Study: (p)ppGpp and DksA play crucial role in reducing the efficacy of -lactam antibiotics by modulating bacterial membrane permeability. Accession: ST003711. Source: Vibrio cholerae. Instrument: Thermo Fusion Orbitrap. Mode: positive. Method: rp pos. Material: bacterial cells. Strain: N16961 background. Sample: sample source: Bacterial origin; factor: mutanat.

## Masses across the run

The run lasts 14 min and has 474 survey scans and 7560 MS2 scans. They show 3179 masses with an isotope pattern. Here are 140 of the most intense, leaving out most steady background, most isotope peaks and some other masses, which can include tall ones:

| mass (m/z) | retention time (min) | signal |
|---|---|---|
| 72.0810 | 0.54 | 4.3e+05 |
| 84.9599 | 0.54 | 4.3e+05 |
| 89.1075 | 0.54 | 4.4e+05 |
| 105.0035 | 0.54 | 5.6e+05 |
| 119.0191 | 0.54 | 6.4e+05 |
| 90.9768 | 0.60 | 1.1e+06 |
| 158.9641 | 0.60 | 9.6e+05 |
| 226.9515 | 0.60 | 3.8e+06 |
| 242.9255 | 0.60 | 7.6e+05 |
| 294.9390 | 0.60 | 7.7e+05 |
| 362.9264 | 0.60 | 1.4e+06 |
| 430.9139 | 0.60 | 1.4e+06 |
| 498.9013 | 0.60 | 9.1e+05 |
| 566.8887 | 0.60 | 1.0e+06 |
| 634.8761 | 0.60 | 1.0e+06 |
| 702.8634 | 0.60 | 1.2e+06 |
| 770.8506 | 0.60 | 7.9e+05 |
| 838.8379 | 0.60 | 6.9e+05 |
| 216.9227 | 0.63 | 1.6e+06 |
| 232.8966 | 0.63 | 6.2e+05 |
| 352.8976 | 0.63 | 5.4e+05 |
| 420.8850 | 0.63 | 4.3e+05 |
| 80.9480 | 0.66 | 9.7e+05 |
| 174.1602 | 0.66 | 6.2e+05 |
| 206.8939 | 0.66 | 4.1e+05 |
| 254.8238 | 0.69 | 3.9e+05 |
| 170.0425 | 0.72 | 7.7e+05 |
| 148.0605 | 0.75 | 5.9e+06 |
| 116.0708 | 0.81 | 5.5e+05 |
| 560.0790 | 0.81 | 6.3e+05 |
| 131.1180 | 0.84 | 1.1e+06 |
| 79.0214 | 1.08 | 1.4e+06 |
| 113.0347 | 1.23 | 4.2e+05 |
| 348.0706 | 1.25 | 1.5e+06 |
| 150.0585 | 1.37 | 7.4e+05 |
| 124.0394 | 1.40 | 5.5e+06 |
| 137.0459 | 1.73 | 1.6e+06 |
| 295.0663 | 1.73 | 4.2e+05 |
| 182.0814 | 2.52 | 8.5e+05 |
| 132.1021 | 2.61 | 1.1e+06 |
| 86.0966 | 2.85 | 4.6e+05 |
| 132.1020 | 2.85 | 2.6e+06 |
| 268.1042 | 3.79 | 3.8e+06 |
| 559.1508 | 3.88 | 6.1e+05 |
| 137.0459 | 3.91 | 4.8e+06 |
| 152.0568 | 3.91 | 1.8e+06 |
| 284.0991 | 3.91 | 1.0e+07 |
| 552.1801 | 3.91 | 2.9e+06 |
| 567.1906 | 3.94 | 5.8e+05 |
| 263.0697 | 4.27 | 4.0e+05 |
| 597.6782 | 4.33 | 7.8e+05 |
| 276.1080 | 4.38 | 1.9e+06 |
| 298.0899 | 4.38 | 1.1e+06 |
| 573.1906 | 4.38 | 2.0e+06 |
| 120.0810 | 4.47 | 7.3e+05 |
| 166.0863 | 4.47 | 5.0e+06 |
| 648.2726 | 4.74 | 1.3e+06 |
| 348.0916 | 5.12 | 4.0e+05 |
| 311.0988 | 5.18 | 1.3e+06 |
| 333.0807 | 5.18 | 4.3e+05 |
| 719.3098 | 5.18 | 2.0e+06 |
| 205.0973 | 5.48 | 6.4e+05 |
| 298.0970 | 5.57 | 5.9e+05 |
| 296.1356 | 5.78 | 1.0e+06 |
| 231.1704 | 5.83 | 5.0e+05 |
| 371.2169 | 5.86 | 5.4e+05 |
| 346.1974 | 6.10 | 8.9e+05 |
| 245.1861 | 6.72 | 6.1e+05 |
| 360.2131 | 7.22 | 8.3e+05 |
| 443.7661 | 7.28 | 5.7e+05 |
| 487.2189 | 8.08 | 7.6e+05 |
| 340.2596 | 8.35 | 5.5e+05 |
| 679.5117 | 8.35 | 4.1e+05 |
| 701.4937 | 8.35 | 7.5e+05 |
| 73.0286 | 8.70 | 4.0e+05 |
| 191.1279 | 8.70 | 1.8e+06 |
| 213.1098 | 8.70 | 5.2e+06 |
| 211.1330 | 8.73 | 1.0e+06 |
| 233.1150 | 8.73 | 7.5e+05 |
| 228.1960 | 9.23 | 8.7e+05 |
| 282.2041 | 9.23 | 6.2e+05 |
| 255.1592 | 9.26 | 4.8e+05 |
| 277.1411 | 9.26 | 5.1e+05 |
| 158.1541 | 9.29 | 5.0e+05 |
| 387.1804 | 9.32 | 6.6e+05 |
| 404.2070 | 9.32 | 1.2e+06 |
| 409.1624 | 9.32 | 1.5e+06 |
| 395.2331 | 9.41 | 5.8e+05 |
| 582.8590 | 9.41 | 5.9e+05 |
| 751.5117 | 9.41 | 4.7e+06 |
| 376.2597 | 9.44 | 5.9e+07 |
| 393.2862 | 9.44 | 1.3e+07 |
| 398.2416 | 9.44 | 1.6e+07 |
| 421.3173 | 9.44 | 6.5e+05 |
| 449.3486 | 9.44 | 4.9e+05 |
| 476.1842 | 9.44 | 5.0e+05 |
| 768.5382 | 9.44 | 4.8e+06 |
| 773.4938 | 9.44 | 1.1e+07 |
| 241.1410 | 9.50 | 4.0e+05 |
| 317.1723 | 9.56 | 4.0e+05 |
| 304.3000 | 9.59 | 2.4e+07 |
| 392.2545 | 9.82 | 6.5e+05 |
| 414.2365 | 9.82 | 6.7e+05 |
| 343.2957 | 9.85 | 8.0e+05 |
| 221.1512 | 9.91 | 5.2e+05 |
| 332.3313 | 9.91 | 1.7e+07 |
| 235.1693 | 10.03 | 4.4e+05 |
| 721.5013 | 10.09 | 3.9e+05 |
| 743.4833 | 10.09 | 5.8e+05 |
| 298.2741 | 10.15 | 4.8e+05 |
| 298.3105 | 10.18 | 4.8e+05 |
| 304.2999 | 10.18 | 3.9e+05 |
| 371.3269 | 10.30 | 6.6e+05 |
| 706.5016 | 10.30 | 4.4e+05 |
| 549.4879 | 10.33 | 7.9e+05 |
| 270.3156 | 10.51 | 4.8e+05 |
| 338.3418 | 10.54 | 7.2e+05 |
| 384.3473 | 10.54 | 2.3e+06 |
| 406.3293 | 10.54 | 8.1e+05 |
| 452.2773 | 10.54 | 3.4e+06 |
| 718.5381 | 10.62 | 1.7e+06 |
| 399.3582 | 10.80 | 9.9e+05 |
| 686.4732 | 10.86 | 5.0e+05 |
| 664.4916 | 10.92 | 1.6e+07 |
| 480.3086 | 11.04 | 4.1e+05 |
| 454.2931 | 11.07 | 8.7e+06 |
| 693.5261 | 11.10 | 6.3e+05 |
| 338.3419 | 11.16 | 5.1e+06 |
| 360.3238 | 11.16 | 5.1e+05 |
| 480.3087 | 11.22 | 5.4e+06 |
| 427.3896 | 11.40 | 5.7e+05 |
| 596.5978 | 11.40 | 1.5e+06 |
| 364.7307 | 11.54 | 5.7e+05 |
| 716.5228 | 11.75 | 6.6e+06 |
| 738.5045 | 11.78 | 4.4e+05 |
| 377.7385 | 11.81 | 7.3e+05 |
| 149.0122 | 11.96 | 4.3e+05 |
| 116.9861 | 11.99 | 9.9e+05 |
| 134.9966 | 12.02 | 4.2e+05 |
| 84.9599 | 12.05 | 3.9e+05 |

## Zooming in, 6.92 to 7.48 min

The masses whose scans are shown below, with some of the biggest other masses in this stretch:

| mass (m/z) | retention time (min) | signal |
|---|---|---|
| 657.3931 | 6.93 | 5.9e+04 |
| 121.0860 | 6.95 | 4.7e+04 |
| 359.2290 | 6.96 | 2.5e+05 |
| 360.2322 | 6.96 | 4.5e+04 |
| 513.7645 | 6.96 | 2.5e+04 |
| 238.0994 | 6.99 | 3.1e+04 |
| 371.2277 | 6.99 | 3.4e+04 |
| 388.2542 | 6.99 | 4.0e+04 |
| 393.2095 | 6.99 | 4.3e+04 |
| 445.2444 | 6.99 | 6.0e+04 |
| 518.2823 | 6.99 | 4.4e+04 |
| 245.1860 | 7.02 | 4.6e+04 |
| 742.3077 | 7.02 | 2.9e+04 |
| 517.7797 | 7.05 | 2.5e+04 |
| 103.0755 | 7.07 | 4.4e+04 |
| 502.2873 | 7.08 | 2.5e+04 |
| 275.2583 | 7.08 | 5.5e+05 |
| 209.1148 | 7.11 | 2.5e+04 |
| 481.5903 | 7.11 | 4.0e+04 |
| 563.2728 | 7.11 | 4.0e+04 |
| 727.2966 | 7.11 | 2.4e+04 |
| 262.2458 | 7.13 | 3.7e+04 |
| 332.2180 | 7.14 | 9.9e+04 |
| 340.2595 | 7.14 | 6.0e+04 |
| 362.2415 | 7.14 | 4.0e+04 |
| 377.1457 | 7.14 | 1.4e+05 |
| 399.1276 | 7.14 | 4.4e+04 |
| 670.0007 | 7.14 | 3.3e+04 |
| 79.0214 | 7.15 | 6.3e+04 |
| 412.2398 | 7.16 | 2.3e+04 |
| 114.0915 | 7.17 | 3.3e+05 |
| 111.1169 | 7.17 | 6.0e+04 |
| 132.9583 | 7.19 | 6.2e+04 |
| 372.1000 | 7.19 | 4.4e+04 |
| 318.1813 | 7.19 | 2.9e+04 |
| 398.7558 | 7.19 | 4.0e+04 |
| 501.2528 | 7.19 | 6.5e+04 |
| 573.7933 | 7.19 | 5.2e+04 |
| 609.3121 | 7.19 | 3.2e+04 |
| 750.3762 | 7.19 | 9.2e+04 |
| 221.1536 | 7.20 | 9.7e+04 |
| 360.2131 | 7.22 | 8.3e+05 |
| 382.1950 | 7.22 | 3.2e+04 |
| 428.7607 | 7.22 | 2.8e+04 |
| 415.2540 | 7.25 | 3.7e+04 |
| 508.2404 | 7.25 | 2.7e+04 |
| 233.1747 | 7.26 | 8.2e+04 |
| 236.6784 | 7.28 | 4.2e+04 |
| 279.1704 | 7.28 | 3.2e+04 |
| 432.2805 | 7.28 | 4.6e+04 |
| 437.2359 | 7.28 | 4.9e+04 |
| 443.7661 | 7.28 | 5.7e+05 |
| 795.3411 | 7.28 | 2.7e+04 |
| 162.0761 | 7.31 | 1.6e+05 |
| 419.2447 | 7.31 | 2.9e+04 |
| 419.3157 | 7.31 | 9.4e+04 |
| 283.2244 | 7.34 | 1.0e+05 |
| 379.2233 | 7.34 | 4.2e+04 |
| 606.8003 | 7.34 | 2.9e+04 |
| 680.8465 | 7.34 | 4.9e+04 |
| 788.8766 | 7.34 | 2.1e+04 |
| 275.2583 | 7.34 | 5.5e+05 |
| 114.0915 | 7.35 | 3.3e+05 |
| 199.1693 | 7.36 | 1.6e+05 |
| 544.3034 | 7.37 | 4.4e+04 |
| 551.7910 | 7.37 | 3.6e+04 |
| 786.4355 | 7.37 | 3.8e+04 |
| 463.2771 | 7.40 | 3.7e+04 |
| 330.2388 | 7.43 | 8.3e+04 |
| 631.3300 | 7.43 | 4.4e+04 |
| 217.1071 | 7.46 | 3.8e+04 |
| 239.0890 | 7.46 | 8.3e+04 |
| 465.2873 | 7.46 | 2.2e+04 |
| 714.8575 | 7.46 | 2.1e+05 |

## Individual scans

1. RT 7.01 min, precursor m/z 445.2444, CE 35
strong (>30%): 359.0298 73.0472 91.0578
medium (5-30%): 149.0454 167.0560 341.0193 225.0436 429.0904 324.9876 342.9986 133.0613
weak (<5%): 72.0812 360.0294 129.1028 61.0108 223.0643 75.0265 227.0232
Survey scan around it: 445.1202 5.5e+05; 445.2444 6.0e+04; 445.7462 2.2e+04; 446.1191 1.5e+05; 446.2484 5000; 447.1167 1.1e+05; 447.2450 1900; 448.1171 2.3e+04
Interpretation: Reads as multiply charged ion. Another ion of the same compound would help confirm this. The spectrum may be mixed.

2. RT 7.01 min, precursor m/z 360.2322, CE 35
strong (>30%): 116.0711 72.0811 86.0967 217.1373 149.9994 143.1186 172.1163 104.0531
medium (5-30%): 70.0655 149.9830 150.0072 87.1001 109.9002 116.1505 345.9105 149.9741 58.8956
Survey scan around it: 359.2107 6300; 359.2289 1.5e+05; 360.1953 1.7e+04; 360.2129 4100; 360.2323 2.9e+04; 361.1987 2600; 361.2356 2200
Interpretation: C16H31N4O5+; most likely C16H30N4O5 as [M+H]+. No structure assigned. Likely class: Polypeptides. The selected precursor is its M+1 isotope peak.

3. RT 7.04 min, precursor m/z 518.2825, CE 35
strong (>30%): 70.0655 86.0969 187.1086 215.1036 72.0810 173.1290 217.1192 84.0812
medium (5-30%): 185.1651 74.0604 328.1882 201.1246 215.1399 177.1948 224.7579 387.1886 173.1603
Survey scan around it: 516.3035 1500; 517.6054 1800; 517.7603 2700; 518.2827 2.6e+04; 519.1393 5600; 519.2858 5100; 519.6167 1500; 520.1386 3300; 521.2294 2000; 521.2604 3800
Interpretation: Tentative composition C22H40N5O9+. A better scan would help confirm this.
Assigned peaks:
70.0655: C4H8N+
72.0810: C4H10N+
74.0604: C3H8NO+
84.0812: C5H10N+
86.0969: C5H12N+
173.1290: C8H17N2O2+
185.1651: C10H21N2O+
187.1086: C8H15N2O3+
201.1246: C9H17N2O3+
215.1036: C9H15N2O4+
215.1399: C10H19N2O3+
217.1192: C9H17N2O4+
328.1882: C15H26N3O5+
387.1886: C16H27N4O7+

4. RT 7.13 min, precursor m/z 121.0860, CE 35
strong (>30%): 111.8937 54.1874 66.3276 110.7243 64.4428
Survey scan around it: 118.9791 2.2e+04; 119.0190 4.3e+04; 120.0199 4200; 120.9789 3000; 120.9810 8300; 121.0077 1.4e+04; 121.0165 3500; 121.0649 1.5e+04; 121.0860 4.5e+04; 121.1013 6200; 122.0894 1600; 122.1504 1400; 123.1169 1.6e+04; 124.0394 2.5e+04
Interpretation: Tentative composition C5H13O3+. A better scan would help confirm this. Some main peaks are unassigned, so the spectrum may be mixed. The spectrum may be mixed.

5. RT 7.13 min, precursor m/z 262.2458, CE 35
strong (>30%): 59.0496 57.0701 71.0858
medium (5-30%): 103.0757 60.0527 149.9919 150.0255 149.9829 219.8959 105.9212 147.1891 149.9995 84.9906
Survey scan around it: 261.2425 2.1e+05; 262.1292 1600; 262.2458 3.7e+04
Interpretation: C15H33O3+; most likely C15H32O3 as [M+H]+. No structure assigned. Likely class: Organooxygen compounds. The selected precursor is its M+1 isotope peak.

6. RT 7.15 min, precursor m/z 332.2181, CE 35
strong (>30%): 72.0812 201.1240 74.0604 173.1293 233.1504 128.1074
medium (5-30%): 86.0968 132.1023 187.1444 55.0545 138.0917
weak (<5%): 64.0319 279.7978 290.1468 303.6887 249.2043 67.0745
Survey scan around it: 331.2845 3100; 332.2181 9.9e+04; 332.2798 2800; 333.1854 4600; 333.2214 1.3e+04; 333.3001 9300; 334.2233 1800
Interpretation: C15H30N3O5+; most likely C15H29N3O5 as [M+H]+. No structure assigned. Likely class: Polypeptides.
Ranked candidates for C15H29N3O5 [M+H]+:
Val-Thr-Leu, CC(C)CC(NC(=O)C(NC(=O)C(N)C(C)C)C(C)O)C(=O)O: 16%
Val-Thr-Ile, CCC(C)C(NC(=O)C(NC(=O)C(N)C(C)C)C(C)O)C(=O)O: 6%
something else: 78%
Assigned peaks:
55.0545: C4H7+
72.0812: C4H10N+
74.0604: C3H8NO+
86.0968: C5H12N+
128.1074: C7H14NO+
132.1023: C6H14NO2+
138.0917: C8H12NO+
173.1293: C8H17N2O2+
187.1444: C9H19N2O2+
201.1240: C9H17N2O3+
233.1504: C10H21N2O4+ (C5H9NO lost)

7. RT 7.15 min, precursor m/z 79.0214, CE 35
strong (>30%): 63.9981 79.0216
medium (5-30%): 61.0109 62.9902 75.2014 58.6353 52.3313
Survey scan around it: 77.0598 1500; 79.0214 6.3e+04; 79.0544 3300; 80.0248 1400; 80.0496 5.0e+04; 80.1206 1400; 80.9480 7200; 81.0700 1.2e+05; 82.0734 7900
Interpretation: Dimethyl sulfoxide, C[S+](C)[O-]; C2H6OS, [M+H]+. No standard was run.
Ranked candidates for C2H6OS [M+H]+:
Dimethyl sulfoxide, C[S+](C)[O-]: 91%
something else: 9%
Assigned peaks:
61.0109: C2H5S+ (H2O lost)
62.9902: CH3OS+ (CH4 lost)
79.0216: precursor

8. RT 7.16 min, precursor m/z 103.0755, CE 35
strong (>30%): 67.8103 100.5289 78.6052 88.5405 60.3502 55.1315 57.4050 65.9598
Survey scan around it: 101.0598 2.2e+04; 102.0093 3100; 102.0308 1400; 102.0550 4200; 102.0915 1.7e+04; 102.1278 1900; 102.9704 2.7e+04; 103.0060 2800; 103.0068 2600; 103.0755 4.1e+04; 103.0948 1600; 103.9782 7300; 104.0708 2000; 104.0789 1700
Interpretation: Tentative composition C5H11O2+. A better scan would help confirm this. Some main peaks are unassigned, so the spectrum may be mixed.

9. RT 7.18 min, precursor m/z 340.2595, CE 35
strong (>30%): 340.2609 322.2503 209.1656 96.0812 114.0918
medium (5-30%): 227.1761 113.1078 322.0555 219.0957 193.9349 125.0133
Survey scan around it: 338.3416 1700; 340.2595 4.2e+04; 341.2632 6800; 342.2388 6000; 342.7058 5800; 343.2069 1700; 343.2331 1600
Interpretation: Likely O=C1CCCCCNC(=O)CCCCCNC(=O)CCCCCN1 (C18H33N3O3, [M+H]+). Likely class: Lactams.
Ranked candidates for C18H33N3O3 [M+H]+:
O=C1CCCCCNC(=O)CCCCCNC(=O)CCCCCN1: 73%
something else: 27%
Assigned peaks:
96.0812: C6H10N+
113.1078: C6H13N2+
114.0918: C6H12NO+
209.1656: C12H21N2O+
227.1761: C12H23N2O2+
322.2503: C18H32N3O2+ (H2O lost)
340.2609: precursor

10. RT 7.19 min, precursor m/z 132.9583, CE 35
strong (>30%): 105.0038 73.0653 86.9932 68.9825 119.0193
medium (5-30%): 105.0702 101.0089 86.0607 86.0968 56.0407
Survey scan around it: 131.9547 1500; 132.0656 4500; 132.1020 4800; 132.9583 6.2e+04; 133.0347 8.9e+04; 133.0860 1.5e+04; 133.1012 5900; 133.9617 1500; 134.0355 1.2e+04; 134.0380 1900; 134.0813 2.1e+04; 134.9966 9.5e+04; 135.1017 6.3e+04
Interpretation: No annotation. The spectrum may be mixed.

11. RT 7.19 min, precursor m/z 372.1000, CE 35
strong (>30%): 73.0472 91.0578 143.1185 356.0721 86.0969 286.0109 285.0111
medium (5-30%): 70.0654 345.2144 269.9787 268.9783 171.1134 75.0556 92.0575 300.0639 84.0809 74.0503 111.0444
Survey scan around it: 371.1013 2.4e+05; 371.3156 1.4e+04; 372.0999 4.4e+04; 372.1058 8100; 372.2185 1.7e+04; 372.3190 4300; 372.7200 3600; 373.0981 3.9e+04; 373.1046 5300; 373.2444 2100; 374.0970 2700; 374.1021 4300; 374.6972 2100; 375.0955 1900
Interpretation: Small ions: 171.1134 C8H15N2O2+, 143.1185 C7H15N2O+, 111.0444 C6H7O2+, 86.0969 C5H12N+, 84.0809 C5H10N+, 75.0556 C2H7N2O+, 70.0654 C4H8N+. Often a marker: 86.0969 (leucine or isoleucine immonium), 70.0654 (proline immonium); isomers are possible.

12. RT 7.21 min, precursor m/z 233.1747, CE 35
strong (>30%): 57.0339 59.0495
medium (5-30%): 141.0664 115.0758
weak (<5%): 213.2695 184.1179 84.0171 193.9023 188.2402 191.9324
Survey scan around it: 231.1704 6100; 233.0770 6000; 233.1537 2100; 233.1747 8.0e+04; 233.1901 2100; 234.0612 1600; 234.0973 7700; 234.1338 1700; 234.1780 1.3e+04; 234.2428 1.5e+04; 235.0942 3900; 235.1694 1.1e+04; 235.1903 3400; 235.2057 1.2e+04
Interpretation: Ion formula C12H25O4+; adduct and structure open.
Ranked candidates:
C=CCOCC(C)OCC(C)OCC(C)O as [M+H]+: 5%
Tetrapropylene glycol, CC(O)COC(C)COC(C)COC(C)CO as [M+H-H2O]+: 5%
something else: 90%
Assigned peaks:
57.0339: C3H5O+
59.0495: C3H7O+
115.0758: C6H11O2+

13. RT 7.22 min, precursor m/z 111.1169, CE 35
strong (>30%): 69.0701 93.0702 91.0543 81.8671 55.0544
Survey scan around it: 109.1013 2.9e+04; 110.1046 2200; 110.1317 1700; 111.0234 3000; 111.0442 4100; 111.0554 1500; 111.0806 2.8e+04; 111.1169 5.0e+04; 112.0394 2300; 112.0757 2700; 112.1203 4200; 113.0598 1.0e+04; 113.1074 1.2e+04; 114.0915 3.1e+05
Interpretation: Ion formula C8H15+; adduct and structure open.
Assigned peaks:
55.0544: C4H7+ (C4H8 lost)
69.0701: C5H9+ (C3H6 lost)

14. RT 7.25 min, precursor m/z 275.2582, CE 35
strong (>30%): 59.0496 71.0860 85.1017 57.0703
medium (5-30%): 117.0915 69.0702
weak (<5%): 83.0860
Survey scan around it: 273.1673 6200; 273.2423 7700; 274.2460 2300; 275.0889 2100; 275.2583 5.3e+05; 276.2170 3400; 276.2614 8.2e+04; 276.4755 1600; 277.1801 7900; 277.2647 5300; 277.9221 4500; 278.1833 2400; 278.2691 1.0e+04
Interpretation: C16H35O3+; most likely C16H34O3 as [M+H]+. No structure assigned.
Ranked candidates for C16H34O3 [M+H]+:
1-(1-decoxypropan-2-yloxy)propan-2-ol, CCCCCCCCCCOCC(C)OCC(C)O: 11%
CC(C)CCCC(C)CCOCC(C)OCC(C)O (in silico): 8%
something else: 81%
Assigned peaks:
57.0703: C4H9+
59.0496: C3H7O+
69.0702: C5H9+
71.0860: C5H11+
85.1017: C6H13+
117.0915: C6H13O2+

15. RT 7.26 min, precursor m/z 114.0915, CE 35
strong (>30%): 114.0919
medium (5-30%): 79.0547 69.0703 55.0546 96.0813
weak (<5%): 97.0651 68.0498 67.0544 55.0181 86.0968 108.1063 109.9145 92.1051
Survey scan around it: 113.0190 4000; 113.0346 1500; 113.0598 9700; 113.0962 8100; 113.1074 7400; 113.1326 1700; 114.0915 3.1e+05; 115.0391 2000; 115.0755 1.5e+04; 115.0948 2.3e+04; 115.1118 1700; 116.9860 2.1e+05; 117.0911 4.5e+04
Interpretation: Ion formula C6H12NO+; adduct and structure open.
Assigned peaks:
55.0181: C3H3O+ (C3H9N lost)
55.0546: C4H7+ (C2H5NO lost)
67.0544: C5H7+ (CH5NO lost)
68.0498: C4H6N+ (C2H6O lost)
69.0703: C5H9+ (CH3NO lost)
79.0547: C6H7+ (H2O + NH3 lost)
86.0968: C5H12N+ (CO lost)
96.0813: C6H10N+ (H2O lost)
97.0651: C6H9O+ (NH3 lost)
114.0919: precursor

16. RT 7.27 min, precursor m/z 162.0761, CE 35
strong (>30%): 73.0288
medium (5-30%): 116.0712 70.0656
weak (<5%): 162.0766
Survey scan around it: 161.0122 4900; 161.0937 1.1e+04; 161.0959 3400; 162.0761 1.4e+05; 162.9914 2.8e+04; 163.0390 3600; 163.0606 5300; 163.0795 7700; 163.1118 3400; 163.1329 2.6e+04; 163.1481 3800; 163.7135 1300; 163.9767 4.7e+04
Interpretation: Ion formula C6H12NO4+; adduct and structure open.
Assigned peaks:
70.0656: C4H8N+ (C2H4O4 lost)
73.0288: C3H5O2+ (C3H7NO2 lost)
116.0712: C5H10NO2+ (CH2O2 lost)
162.0766: precursor

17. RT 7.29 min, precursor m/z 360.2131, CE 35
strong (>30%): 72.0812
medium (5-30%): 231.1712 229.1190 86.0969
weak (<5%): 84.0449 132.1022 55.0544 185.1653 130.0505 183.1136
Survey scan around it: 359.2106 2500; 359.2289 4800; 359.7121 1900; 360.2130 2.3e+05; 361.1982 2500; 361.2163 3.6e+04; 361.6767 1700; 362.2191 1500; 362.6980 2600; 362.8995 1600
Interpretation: C16H30N3O6+; most likely C16H29N3O6 as [M+H]+. No structure assigned. Likely class: Carboxylic acids and derivatives.
Assigned peaks:
72.0812: C4H10N+
84.0449: C4H6NO+
86.0969: C5H12N+
132.1022: C6H14NO2+
229.1190: C10H17N2O4+
231.1712: C11H23N2O3+

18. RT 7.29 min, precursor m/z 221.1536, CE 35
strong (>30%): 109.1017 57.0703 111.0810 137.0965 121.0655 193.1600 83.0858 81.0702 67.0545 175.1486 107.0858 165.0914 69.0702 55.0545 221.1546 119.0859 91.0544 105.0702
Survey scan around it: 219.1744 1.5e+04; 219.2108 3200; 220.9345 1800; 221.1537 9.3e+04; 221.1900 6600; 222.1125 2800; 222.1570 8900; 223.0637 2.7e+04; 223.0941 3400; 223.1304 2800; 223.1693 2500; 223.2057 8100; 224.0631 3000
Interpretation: Ion formula C14H21O2+; adduct and structure open.
Assigned peaks:
55.0545: C4H7+
57.0703: C4H9+
67.0545: C5H7+
69.0702: C5H9+
81.0702: C6H9+
83.0858: C6H11+
91.0544: C7H7+
105.0702: C8H9+
107.0858: C8H11+
109.1017: C8H13+
111.0810: C7H11O+
119.0859: C9H11+
121.0655: C8H9O+
137.0965: C9H13O+ (C5H8O lost)
165.0914: C10H13O2+ (C4H8 lost)
175.1486: C13H19+ (CH2O2 lost)
193.1600: C13H21O+ (CO lost)
221.1546: precursor

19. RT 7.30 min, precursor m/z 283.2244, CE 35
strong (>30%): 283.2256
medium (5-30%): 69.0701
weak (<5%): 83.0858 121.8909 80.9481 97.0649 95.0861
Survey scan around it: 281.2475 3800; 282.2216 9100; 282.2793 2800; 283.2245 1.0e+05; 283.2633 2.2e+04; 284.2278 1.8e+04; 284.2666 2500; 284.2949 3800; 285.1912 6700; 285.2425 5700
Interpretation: C15H32NaO3+; most likely C15H32O3 as [M+Na]+. No structure assigned. Likely class: Organooxygen compounds. Another ion of the same compound would help confirm this.
Assigned peaks:
69.0701: C5H9+
83.0858: C6H11+
95.0861: C7H11+
97.0649: C6H9O+
283.2256: precursor

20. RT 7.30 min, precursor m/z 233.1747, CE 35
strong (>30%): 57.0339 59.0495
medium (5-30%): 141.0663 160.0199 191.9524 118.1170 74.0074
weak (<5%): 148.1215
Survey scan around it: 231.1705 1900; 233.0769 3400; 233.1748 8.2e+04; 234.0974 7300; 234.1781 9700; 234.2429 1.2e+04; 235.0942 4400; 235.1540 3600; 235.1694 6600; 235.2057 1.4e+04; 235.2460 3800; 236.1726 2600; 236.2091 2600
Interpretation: Ion formula C12H25O4+; adduct and structure open.
Ranked candidates:
C=CCOCC(C)OCC(C)OCC(C)O as [M+H]+: 5%
Tetrapropylene glycol, CC(O)COC(C)COC(C)COC(C)CO as [M+H-H2O]+: 5%
something else: 90%
Assigned peaks:
57.0339: C3H5O+
59.0495: C3H7O+

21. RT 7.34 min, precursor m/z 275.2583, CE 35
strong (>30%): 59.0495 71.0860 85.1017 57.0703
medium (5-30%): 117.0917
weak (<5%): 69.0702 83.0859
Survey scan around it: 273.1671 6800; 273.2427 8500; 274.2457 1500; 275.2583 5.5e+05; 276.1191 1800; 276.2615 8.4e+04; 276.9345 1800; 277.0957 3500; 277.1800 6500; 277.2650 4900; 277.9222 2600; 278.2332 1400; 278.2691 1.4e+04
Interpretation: C16H35O3+; most likely C16H34O3 as [M+H]+. No structure assigned.
Ranked candidates for C16H34O3 [M+H]+:
1-(1-decoxypropan-2-yloxy)propan-2-ol, CCCCCCCCCCOCC(C)OCC(C)O: 11%
CC(C)CCCC(C)CCOCC(C)OCC(C)O (in silico): 8%
something else: 81%
Assigned peaks:
57.0703: C4H9+
59.0495: C3H7O+
69.0702: C5H9+
71.0860: C5H11+
85.1017: C6H13+
117.0917: C6H13O2+

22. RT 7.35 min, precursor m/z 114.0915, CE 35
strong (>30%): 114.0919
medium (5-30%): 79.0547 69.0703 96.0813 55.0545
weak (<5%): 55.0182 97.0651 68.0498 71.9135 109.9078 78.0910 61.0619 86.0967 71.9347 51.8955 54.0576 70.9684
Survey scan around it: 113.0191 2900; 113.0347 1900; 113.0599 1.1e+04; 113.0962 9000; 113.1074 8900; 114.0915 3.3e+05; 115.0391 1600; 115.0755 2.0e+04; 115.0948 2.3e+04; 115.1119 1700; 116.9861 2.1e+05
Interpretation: Ion formula C6H12NO+; adduct and structure open.
Assigned peaks:
55.0182: C3H3O+ (C3H9N lost)
55.0545: C4H7+ (C2H5NO lost)
68.0498: C4H6N+ (C2H6O lost)
69.0703: C5H9+ (CH3NO lost)
79.0547: C6H7+ (H2O + NH3 lost)
86.0967: C5H12N+ (CO lost)
96.0813: C6H10N+ (H2O lost)
97.0651: C6H9O+ (NH3 lost)
114.0919: precursor

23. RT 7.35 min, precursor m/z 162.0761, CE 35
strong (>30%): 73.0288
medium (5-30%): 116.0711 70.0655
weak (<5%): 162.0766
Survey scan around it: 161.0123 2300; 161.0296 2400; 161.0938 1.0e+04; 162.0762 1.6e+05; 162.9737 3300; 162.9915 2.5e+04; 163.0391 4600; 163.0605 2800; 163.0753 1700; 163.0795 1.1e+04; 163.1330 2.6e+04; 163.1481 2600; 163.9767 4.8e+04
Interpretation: Ion formula C6H12NO4+; adduct and structure open.
Assigned peaks:
70.0655: C4H8N+ (C2H4O4 lost)
73.0288: C3H5O2+ (C3H7NO2 lost)
116.0711: C5H10NO2+ (CH2O2 lost)
162.0766: precursor

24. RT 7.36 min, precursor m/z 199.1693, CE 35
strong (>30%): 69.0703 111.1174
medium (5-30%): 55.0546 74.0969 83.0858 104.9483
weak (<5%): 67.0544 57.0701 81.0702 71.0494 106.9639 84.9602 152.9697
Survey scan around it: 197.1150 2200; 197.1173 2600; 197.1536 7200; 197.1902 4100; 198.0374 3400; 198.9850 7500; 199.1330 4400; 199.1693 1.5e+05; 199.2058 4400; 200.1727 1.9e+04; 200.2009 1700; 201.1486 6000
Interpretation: Ion formula C12H23O2+; adduct and structure open.
Assigned peaks:
55.0546: C4H7+
57.0701: C4H9+
67.0544: C5H7+
69.0703: C5H9+
81.0702: C6H9+
83.0858: C6H11+
111.1174: C8H15+ (C4H8O2 lost)

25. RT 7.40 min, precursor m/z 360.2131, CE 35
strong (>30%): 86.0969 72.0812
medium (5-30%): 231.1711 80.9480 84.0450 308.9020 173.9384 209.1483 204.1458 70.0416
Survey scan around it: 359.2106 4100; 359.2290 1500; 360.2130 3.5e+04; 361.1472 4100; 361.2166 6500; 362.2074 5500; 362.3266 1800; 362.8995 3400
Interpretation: C16H30N3O6+; most likely C16H29N3O6 as [M+H]+. No structure assigned. Likely class: Carboxylic acids and derivatives.
Assigned peaks:
72.0812: C4H10N+
84.0450: C4H6NO+
86.0969: C5H12N+
231.1711: C11H23N2O3+

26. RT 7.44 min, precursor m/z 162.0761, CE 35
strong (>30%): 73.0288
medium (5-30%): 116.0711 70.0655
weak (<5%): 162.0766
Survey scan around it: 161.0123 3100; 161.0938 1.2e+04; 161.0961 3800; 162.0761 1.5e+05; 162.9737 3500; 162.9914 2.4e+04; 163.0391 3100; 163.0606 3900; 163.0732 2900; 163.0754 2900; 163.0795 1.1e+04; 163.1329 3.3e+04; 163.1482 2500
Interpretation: Ion formula C6H12NO4+; adduct and structure open.
Assigned peaks:
70.0655: C4H8N+ (C2H4O4 lost)
73.0288: C3H5O2+ (C3H7NO2 lost)
116.0711: C5H10NO2+ (CH2O2 lost)
162.0766: precursor

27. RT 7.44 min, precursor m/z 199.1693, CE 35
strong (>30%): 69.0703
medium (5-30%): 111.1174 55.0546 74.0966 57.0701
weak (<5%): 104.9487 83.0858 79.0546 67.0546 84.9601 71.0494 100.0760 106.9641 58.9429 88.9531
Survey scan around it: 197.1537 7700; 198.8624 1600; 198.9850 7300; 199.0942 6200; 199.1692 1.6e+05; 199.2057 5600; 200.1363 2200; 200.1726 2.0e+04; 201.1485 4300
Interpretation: Ion formula C12H23O2+; adduct and structure open.
Assigned peaks:
55.0546: C4H7+
57.0701: C4H9+
69.0703: C5H9+
111.1174: C8H15+ (C4H8O2 lost)

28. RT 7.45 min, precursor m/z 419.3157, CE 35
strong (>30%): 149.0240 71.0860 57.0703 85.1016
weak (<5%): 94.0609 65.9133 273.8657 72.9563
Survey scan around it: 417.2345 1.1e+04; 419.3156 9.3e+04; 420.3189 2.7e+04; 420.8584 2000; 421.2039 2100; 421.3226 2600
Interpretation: Formula C26H42O4 ([M+H]+), rings plus double bonds: 6. No structure assigned.
Assigned peaks:
57.0703: C4H9+
71.0860: C5H11+
85.1016: C6H13+
149.0240: C8H5O3+

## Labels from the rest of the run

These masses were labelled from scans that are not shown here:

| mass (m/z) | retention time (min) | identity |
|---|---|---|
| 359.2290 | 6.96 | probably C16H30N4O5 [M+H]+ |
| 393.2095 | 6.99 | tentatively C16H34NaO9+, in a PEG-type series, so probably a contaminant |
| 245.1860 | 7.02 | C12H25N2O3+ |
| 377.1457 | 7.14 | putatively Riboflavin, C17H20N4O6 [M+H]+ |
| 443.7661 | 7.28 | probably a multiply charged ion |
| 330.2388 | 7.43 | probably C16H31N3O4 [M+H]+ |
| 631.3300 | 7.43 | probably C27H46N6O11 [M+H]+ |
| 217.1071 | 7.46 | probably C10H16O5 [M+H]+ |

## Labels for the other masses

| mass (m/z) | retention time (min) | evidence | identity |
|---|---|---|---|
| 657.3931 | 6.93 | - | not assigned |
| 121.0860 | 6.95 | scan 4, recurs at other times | tentatively C5H13O3+ (the spectrum may be mixed) (perhaps background, or a peak's tail) |
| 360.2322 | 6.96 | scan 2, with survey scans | probably an isotope peak of 359.2290 |
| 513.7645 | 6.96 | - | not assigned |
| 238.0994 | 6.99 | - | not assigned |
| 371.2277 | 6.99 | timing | probably [M+H]+ of the molecule that gives 393.2095 (tentatively C16H34O9), in a PEG-type series, so probably a contaminant |
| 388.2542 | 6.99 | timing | probably [M+NH4]+ of the molecule that gives 393.2095 (tentatively C16H34O9), in a PEG-type series, so probably a contaminant |
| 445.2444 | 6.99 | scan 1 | probably a multiply charged ion |
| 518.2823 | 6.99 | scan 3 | tentatively C22H40N5O9+ |
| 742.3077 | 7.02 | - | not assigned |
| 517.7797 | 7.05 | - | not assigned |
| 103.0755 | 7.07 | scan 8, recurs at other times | tentatively C5H11O2+ (the spectrum may be mixed) (perhaps background, or a peak's tail) |
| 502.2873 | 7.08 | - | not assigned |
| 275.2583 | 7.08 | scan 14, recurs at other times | probably C16H34O3 [M+H]+ (perhaps background, or a peak's tail) |
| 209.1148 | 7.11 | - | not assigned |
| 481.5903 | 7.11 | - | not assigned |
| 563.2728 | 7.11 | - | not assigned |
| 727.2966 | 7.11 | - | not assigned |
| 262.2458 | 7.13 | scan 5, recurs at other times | perhaps an isotope peak of C15H33O3+ (perhaps background, or a peak's tail) |
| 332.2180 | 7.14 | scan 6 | probably C15H29N3O5 [M+H]+ |
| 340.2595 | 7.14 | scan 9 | likely O=C1CCCCCNC(=O)CCCCCNC(=O)CCCCCN1, C18H33N3O3 [M+H]+, usually a lab contaminant |
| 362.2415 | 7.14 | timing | probably [M+Na]+ of the molecule that gives 340.2595 (likely O=C1CCCCCNC(=O)CCCCCNC(=O)CCCCCN1), usually a lab contaminant |
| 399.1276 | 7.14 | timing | probably [M+Na]+ of the molecule that gives 377.1457 (putatively Riboflavin) |
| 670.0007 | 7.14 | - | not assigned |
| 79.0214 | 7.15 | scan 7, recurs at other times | Dimethyl sulfoxide, C2H6OS [M+H]+, usually a lab contaminant (perhaps background, or a peak's tail) |
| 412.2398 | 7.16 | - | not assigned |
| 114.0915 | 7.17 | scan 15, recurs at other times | C6H12NO+ (perhaps background, or a peak's tail) |
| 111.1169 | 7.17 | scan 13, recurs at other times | C8H15+ (perhaps background, or a peak's tail) |
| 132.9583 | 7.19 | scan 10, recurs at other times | not assigned (perhaps background, or a peak's tail) |
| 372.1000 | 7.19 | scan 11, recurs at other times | not assigned (perhaps background, or a peak's tail) |
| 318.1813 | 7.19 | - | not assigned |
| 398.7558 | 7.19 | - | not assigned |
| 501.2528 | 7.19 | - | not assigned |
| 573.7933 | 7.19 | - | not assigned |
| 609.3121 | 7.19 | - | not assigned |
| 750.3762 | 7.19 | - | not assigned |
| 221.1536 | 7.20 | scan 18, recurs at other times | C14H21O2+ (perhaps background, or a peak's tail) |
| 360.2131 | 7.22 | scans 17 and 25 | probably C16H29N3O6 [M+H]+ |
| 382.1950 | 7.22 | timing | probably [M+Na]+ of the molecule that gives 360.2131 (C16H29N3O6) |
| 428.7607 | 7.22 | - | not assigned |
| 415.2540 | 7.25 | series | likely a PEG-type polymer or detergent, in a series with steps of C2H4O |
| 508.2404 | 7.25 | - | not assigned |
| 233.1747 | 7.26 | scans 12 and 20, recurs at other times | C12H25O4+ (perhaps background, or a peak's tail) |
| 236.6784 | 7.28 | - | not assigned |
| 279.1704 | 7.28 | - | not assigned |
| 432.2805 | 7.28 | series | likely a PEG-type polymer or detergent, in a series with steps of C2H4O |
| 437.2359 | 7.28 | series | likely a PEG-type polymer or detergent, in a series with steps of C2H4O |
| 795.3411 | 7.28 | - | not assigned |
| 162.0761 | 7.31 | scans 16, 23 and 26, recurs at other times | C6H12NO4+ (perhaps background, or a peak's tail) |
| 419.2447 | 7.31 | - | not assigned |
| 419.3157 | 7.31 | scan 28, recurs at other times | probably C26H42O4 [M+H]+ (perhaps background, or a peak's tail) |
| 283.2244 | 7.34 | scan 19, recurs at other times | probably C15H32O3 [M+Na]+ (perhaps background, or a peak's tail) |
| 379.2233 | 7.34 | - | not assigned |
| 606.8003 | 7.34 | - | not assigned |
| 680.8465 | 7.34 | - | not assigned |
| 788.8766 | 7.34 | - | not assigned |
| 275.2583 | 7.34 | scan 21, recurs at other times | probably C16H34O3 [M+H]+ (perhaps background, or a peak's tail) |
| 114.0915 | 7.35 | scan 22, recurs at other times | C6H12NO+ (perhaps background, or a peak's tail) |
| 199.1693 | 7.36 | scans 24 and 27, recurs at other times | C12H23O2+ (perhaps background, or a peak's tail) |
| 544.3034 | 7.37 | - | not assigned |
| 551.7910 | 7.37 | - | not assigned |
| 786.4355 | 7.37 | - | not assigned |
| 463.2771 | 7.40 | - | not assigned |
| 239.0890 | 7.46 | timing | probably [M+Na]+ of the molecule that gives 217.1071 (C10H16O5) |
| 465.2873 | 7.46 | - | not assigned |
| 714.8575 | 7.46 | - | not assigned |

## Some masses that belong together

- At 6.99 min, 3 masses probably come from one molecule, C16H34O9, in a PEG-type series, so probably a contaminant: 393.2095 [M+Na]+, 371.2277 [M+H]+ and 388.2542 [M+NH4]+.
- At 7.14 min, 2 masses probably come from one molecule, likely O=C1CCCCCNC(=O)CCCCCNC(=O)CCCCCN1 (C18H33N3O3), usually a lab contaminant: 340.2595 [M+H]+ and 362.2415 [M+Na]+.
- At 7.14 min, 2 masses probably come from one molecule, putatively Riboflavin (C17H20N4O6): 377.1457 [M+H]+ and 399.1276 [M+Na]+.
- At 7.22 min, 2 masses probably come from one molecule, C16H29N3O6: 360.2131 [M+H]+ and 382.1950 [M+Na]+.
- At 7.46 min, 2 masses probably come from one molecule, C10H16O5: 217.1071 [M+H]+ and 239.0890 [M+Na]+.